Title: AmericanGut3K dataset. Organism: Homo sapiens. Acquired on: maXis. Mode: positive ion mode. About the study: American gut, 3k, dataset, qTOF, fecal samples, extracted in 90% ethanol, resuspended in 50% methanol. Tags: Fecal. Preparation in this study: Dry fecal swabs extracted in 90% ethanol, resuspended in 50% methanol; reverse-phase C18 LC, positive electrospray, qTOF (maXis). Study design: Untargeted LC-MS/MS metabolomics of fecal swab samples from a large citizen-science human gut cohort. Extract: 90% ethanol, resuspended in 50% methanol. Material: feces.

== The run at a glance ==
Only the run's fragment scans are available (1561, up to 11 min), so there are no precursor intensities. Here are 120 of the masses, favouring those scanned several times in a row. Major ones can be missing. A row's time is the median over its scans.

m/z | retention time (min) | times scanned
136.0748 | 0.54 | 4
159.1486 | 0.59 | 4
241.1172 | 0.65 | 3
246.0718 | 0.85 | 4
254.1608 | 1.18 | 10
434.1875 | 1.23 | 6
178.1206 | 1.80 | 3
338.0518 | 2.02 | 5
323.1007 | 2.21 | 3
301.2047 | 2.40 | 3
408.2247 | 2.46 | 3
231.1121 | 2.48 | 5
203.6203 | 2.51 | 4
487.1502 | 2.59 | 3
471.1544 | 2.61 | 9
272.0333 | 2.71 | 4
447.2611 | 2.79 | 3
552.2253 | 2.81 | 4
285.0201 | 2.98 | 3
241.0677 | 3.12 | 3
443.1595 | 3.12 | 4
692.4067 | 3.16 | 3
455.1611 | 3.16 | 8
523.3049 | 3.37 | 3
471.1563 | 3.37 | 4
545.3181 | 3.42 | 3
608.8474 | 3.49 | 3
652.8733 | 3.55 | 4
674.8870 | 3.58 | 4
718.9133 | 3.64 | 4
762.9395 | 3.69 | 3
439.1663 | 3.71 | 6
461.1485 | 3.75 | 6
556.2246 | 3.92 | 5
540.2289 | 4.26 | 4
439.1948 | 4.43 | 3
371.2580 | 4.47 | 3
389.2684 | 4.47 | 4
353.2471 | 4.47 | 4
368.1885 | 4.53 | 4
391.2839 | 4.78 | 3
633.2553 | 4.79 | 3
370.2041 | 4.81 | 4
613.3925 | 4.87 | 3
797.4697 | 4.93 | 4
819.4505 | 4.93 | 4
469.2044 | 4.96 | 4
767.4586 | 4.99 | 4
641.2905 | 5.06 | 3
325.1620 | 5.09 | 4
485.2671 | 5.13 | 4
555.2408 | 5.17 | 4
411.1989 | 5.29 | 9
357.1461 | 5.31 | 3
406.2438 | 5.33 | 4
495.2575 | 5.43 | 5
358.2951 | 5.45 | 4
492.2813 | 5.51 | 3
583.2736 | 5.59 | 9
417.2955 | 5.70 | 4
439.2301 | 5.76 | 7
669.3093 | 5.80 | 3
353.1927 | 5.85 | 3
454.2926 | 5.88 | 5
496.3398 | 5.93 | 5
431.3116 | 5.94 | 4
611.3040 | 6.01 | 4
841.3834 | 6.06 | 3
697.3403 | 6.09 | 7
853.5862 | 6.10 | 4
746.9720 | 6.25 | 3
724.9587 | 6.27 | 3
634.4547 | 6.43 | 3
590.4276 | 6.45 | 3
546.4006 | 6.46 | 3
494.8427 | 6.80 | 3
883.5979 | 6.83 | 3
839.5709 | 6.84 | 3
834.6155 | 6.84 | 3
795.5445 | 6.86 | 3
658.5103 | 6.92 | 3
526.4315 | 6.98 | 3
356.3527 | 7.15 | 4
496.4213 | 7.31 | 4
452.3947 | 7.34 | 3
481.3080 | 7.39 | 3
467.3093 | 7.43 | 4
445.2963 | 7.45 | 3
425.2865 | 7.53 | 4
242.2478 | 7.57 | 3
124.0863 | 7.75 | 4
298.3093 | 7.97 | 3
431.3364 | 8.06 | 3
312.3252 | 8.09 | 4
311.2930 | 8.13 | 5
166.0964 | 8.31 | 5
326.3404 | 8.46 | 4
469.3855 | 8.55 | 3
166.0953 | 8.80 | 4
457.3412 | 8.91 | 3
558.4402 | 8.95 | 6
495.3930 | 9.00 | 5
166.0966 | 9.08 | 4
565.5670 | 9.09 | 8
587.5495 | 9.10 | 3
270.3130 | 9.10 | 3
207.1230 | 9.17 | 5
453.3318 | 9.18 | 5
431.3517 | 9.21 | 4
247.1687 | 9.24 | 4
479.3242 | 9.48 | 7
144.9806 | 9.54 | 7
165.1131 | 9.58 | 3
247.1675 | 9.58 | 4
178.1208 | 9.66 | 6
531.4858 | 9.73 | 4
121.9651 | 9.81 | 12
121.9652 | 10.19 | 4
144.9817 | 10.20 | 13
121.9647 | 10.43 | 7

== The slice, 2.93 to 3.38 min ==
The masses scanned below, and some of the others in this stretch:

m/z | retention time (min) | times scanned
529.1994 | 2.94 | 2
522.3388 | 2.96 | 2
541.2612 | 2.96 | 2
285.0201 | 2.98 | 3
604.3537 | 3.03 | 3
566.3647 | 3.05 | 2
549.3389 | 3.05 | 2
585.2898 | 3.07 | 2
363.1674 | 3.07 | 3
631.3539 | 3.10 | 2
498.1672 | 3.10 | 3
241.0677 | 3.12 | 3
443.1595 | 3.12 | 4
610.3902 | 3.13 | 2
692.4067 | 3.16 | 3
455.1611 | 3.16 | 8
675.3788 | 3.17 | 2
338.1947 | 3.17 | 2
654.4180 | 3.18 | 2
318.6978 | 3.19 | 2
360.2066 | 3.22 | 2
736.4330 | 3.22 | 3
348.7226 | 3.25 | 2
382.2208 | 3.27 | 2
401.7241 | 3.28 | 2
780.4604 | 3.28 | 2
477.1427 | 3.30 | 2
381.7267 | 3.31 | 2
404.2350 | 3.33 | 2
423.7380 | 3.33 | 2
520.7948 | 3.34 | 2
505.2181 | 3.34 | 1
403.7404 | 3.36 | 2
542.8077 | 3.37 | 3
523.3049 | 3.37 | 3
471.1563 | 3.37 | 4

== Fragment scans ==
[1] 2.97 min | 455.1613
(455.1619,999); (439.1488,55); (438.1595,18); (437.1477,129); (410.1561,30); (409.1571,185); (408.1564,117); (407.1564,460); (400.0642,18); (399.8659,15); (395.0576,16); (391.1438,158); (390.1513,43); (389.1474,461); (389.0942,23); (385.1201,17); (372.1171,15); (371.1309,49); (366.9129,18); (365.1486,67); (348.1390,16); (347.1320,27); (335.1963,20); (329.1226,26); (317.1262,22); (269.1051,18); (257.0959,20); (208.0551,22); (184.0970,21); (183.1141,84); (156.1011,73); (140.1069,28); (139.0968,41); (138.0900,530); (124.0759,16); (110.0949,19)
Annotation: Precursor loses CH2O2 to 409.1571, CH4S to 407.1564, CH2O2 + H2O to 391.1438. Fragments with one fitting formula: 139.0968 C6H11N4+. Formula candidates: C17H32N2O8PS+ 0.17; C22H28N2NaO5S+ 0.14. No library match.

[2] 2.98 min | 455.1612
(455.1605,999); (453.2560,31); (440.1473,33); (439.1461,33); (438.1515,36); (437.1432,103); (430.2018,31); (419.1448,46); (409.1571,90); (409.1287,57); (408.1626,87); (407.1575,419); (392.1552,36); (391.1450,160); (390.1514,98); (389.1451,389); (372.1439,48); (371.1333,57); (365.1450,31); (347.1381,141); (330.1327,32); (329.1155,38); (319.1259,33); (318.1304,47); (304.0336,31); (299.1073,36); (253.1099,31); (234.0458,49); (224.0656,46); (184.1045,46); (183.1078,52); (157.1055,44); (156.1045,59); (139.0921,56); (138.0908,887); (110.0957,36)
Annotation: Precursor loses CH2O2 to 409.1571, CH4S to 407.1575, CH2O2 + H2O to 391.1450. Formula: undetermined. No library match.

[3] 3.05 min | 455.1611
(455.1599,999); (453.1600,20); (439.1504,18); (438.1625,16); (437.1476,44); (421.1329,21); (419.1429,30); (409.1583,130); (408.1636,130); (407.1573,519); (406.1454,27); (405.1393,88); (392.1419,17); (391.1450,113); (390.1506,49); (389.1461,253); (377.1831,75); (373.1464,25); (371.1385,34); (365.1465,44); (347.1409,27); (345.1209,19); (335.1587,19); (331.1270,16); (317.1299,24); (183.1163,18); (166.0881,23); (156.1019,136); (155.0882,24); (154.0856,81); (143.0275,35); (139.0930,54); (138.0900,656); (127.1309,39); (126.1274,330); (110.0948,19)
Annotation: Precursor loses CH4S to 407.1573, CH2O2 + H2O to 391.1450. Fragments with one fitting formula: 156.1019 C8H14NO2+, 126.1274 C8H16N+. Formula: undetermined. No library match.

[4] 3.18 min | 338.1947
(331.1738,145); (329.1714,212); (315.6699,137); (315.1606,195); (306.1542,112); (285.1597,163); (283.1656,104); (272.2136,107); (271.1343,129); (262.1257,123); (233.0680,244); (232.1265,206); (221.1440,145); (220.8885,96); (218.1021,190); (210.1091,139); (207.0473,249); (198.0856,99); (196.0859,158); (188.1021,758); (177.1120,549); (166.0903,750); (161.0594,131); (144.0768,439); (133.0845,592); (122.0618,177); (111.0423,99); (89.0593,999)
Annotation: Ion formula probably C16H29NNaO5+. This ion alone may not settle the call.

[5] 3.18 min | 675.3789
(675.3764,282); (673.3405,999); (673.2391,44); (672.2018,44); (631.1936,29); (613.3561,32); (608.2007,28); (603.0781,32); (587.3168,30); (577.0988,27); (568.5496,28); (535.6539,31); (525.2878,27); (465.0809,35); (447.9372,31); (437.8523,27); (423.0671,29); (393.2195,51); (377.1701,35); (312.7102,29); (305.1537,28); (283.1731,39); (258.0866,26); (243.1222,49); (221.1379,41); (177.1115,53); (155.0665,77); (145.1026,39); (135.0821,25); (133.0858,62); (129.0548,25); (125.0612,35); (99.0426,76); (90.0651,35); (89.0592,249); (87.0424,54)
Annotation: Ion formula probably C30H59O16+. A better scan would help confirm this. Some main peaks are unassigned, so the spectrum may be mixed.

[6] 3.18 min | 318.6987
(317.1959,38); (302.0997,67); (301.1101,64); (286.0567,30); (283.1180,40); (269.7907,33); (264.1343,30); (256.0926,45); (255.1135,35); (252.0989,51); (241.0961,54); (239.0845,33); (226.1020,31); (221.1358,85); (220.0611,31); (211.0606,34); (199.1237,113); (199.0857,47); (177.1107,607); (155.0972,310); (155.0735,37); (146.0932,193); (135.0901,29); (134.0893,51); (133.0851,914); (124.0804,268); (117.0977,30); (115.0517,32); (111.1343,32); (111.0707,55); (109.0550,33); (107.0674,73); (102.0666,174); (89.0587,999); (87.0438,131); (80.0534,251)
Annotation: Fragments with one fitting formula: 89.0587 C4H9O2+, 87.0438 C4H7O2+. Often a marker: 89.0587 (polyethylene glycol unit); isomers are possible. Formula: undetermined. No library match.

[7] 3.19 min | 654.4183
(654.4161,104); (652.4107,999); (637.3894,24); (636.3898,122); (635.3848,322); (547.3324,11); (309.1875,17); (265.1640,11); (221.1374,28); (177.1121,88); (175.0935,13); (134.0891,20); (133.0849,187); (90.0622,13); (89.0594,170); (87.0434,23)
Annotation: [M+NH4]+ of C28H58O15, probably HO-PEG14-OH, OCCOCCOCCOCCOCCOCCOCCOCCOCCOCCOCCOCCOCCOCCO. The selected precursor is its M+2 isotope peak.

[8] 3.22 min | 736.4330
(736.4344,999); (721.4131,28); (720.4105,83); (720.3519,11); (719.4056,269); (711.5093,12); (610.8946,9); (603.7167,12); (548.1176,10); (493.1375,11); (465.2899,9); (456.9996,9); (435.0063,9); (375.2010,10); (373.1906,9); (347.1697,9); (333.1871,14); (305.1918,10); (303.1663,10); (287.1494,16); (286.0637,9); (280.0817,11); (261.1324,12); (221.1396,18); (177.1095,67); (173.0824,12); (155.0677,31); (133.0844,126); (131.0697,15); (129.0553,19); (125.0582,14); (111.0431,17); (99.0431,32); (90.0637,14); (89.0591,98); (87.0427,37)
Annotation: Ion formula probably C32H66NO17+.
Assigned peaks:
  736.4344 precursor
  719.4056 C32H63O17+ (loss of NH3)
  287.1494 C14H23O6+
  280.0817 C13H14NO6+
  261.1324 C12H21O6+
  131.0697 C6H11O3+
  129.0553 C6H9O3+
  111.0431 C6H7O2+
  99.0431 C5H7O2+
  89.0591 C4H9O2+

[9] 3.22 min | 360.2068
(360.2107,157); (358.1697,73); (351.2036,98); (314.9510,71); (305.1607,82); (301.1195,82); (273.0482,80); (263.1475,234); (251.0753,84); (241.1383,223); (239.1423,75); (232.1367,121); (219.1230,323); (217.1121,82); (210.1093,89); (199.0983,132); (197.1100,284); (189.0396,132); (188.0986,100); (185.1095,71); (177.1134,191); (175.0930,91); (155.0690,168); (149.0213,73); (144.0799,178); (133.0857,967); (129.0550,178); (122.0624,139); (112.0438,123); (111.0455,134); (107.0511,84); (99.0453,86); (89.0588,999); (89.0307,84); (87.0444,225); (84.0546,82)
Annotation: Fragments with one fitting formula: 144.0799 C10H10N+, 129.0550 C6H9O3+, 89.0588 C4H9O2+, 87.0444 C4H7O2+, 84.0546 C3H6N3+. Often a marker: 89.0588 (polyethylene glycol unit); isomers are possible. Formula: undetermined. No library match.

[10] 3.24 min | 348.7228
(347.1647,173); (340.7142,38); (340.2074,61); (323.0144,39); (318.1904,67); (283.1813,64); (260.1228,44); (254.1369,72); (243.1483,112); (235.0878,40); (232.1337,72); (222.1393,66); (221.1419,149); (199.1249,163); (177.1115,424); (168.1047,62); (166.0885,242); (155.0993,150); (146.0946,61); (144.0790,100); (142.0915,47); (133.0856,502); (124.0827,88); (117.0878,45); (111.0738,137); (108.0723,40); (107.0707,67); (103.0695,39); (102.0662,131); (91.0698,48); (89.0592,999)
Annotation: Fragments with one fitting formula: 107.0707 C4H11O3+, 89.0592 C4H9O2+. Often a marker: 89.0592 (polyethylene glycol unit); isomers are possible. Formula: undetermined. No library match.

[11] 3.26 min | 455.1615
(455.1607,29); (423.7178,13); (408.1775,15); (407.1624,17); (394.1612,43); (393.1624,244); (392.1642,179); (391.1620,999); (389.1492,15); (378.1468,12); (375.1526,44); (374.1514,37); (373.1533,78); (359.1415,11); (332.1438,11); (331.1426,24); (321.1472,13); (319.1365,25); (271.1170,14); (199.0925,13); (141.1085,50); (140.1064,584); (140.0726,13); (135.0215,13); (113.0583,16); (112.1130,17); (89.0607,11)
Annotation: Formula candidates: C17H32N2O8PS+ 0.09. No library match.

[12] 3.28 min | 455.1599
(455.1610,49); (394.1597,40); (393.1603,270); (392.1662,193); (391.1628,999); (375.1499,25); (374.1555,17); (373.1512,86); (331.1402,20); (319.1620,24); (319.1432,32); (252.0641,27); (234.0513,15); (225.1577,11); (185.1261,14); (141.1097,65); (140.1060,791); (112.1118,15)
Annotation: Ion formula probably C22H24ClN6O3+. A better scan would help confirm this.

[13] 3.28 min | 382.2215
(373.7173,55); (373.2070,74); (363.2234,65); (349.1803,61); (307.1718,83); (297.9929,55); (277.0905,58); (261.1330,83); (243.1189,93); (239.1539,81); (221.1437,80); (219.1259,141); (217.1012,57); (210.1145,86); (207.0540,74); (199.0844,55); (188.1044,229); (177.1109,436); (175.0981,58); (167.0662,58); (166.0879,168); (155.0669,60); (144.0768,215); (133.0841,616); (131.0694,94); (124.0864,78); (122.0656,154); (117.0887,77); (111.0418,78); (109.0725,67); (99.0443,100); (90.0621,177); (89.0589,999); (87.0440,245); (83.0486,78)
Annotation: Ion formula probably C20H32NO6+. A better scan would help confirm this.
Assigned peaks:
  261.1330 C12H21O6+
  219.1259 C13H17NO2+•
  131.0694 C6H11O3+
  99.0443 C5H7O2+
  89.0589 C4H9O2+
  87.0440 C4H7O2+
  83.0486 C5H7O+

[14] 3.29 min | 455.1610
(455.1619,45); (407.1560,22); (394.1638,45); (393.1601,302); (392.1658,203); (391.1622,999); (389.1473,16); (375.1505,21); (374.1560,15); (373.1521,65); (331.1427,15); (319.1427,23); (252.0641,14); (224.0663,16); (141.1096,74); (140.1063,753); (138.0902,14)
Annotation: Formula candidates: C17H32N2O8PS+ 0.14. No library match.

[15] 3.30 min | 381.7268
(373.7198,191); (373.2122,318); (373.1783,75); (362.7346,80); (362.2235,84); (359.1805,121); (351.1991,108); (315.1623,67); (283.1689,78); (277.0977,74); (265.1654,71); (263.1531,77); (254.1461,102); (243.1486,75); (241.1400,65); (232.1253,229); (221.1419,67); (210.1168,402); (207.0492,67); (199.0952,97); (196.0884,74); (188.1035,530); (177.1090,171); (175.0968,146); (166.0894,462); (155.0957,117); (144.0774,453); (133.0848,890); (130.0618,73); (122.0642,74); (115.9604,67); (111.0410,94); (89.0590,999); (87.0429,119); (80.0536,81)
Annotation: Fragments with one fitting formula: 89.0590 C4H9O2+, 87.0429 C4H7O2+. Often a marker: 89.0590 (polyethylene glycol unit); isomers are possible. Formula: undetermined. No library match.

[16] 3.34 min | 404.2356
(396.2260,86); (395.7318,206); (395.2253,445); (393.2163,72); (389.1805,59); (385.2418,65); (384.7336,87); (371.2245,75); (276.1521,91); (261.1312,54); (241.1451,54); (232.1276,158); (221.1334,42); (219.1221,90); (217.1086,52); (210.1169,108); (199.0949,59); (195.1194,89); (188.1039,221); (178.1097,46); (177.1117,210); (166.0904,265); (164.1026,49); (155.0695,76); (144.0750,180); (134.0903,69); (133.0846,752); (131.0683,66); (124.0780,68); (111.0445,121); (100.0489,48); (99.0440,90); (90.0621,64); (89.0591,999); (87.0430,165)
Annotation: Fragments with one fitting formula: 111.0445 C6H7O2+, 89.0591 C4H9O2+, 87.0430 C4H7O2+. Often a marker: 89.0591 (polyethylene glycol unit); isomers are possible. Formula: undetermined. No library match.

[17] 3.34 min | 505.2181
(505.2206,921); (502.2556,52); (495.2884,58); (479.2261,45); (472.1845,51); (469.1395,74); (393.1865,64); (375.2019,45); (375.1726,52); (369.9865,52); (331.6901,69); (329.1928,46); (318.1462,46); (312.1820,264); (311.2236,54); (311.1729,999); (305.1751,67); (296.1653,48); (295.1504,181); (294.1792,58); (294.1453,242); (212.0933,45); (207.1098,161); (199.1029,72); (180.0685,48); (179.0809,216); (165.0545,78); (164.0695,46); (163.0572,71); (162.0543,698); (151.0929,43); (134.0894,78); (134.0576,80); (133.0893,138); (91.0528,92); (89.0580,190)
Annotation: C25H33N2O9+; most likely C25H32N2O9 as [M+H]+. No structure assigned. Class: Organooxygen compounds.
Assigned peaks:
  505.2206 precursor
  312.1820 C19H24N2O2+•
  311.1729 C19H23N2O2+
  305.1751 C18H25O4+
  296.1653 C19H22NO2+
  295.1504 C11H23N2O7+
  294.1453 C16H22O5+•
  179.0809 C9H11N2O2+
  165.0545 C9H9O3+
  164.0695 C9H10NO2+
  162.0543 C9H8NO2+
  133.0893 C9H11N+•
Chance of each structure for C25H32N2O9 [M+H]+:
  CC(CCc1ccccc1)NCC(OC1OC(C(=O)O)C(O)C(O)C1O)c1ccc(O)c(C(N)=O)c1 (0.53)
  something else (0.47)

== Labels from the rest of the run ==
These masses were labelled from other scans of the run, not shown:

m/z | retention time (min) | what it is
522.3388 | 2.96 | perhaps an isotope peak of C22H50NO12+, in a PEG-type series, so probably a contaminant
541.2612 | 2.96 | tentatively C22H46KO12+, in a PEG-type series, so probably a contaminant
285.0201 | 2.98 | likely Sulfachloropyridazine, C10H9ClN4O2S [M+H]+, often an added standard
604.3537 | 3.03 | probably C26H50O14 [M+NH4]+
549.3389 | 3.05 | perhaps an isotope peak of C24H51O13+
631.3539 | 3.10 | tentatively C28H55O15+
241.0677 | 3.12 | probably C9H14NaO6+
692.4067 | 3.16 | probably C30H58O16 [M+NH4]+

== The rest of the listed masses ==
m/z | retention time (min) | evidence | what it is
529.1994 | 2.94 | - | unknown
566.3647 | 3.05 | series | probably a PEG-type polymer or detergent, one of a series 44.026 Da apart in neutral mass
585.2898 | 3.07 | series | probably a PEG-type polymer or detergent, one of a series 44.026 Da apart in neutral mass
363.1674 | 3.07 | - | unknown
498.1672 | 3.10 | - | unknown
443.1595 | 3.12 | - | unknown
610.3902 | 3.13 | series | probably a PEG-type polymer or detergent, one of a series 44.026 Da apart in neutral mass
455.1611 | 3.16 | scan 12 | tentatively C22H24ClN6O3+
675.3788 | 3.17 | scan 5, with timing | probably [M+H]+ of the molecule that gives 692.4067 (C30H58O16)
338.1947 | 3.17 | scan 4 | tentatively C16H29NNaO5+, in a PEG-type series, so probably a contaminant
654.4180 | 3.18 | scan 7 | perhaps an isotope peak of C28H62NO15+, in a PEG-type series, so probably a contaminant
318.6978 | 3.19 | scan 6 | unknown
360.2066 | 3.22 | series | probably a PEG-type polymer or detergent, one of a series 44.026 Da apart in neutral mass
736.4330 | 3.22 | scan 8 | tentatively C32H66NO17+
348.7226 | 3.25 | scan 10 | unknown
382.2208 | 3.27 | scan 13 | tentatively C20H32NO6+, in a PEG-type series, so probably a contaminant
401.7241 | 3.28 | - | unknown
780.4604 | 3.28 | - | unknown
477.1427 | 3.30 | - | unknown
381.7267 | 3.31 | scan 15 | unknown
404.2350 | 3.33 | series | probably a PEG-type polymer or detergent, one of a series 44.026 Da apart in neutral mass
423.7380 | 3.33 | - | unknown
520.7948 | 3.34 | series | probably a PEG-type polymer or detergent, one of a series 44.026 Da apart in neutral mass
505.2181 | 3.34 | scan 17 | probably C25H32N2O9 [M+H]+
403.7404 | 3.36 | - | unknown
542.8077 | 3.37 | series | probably a PEG-type polymer or detergent, one of a series 44.026 Da apart in neutral mass
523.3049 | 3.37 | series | probably a PEG-type polymer or detergent, one of a series 44.026 Da apart in neutral mass
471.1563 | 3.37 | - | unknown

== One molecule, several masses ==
- At 3.16 min, 2 masses probably come from one molecule, C30H58O16: 692.4067 [M+NH4]+ and 675.3788 [M+H]+.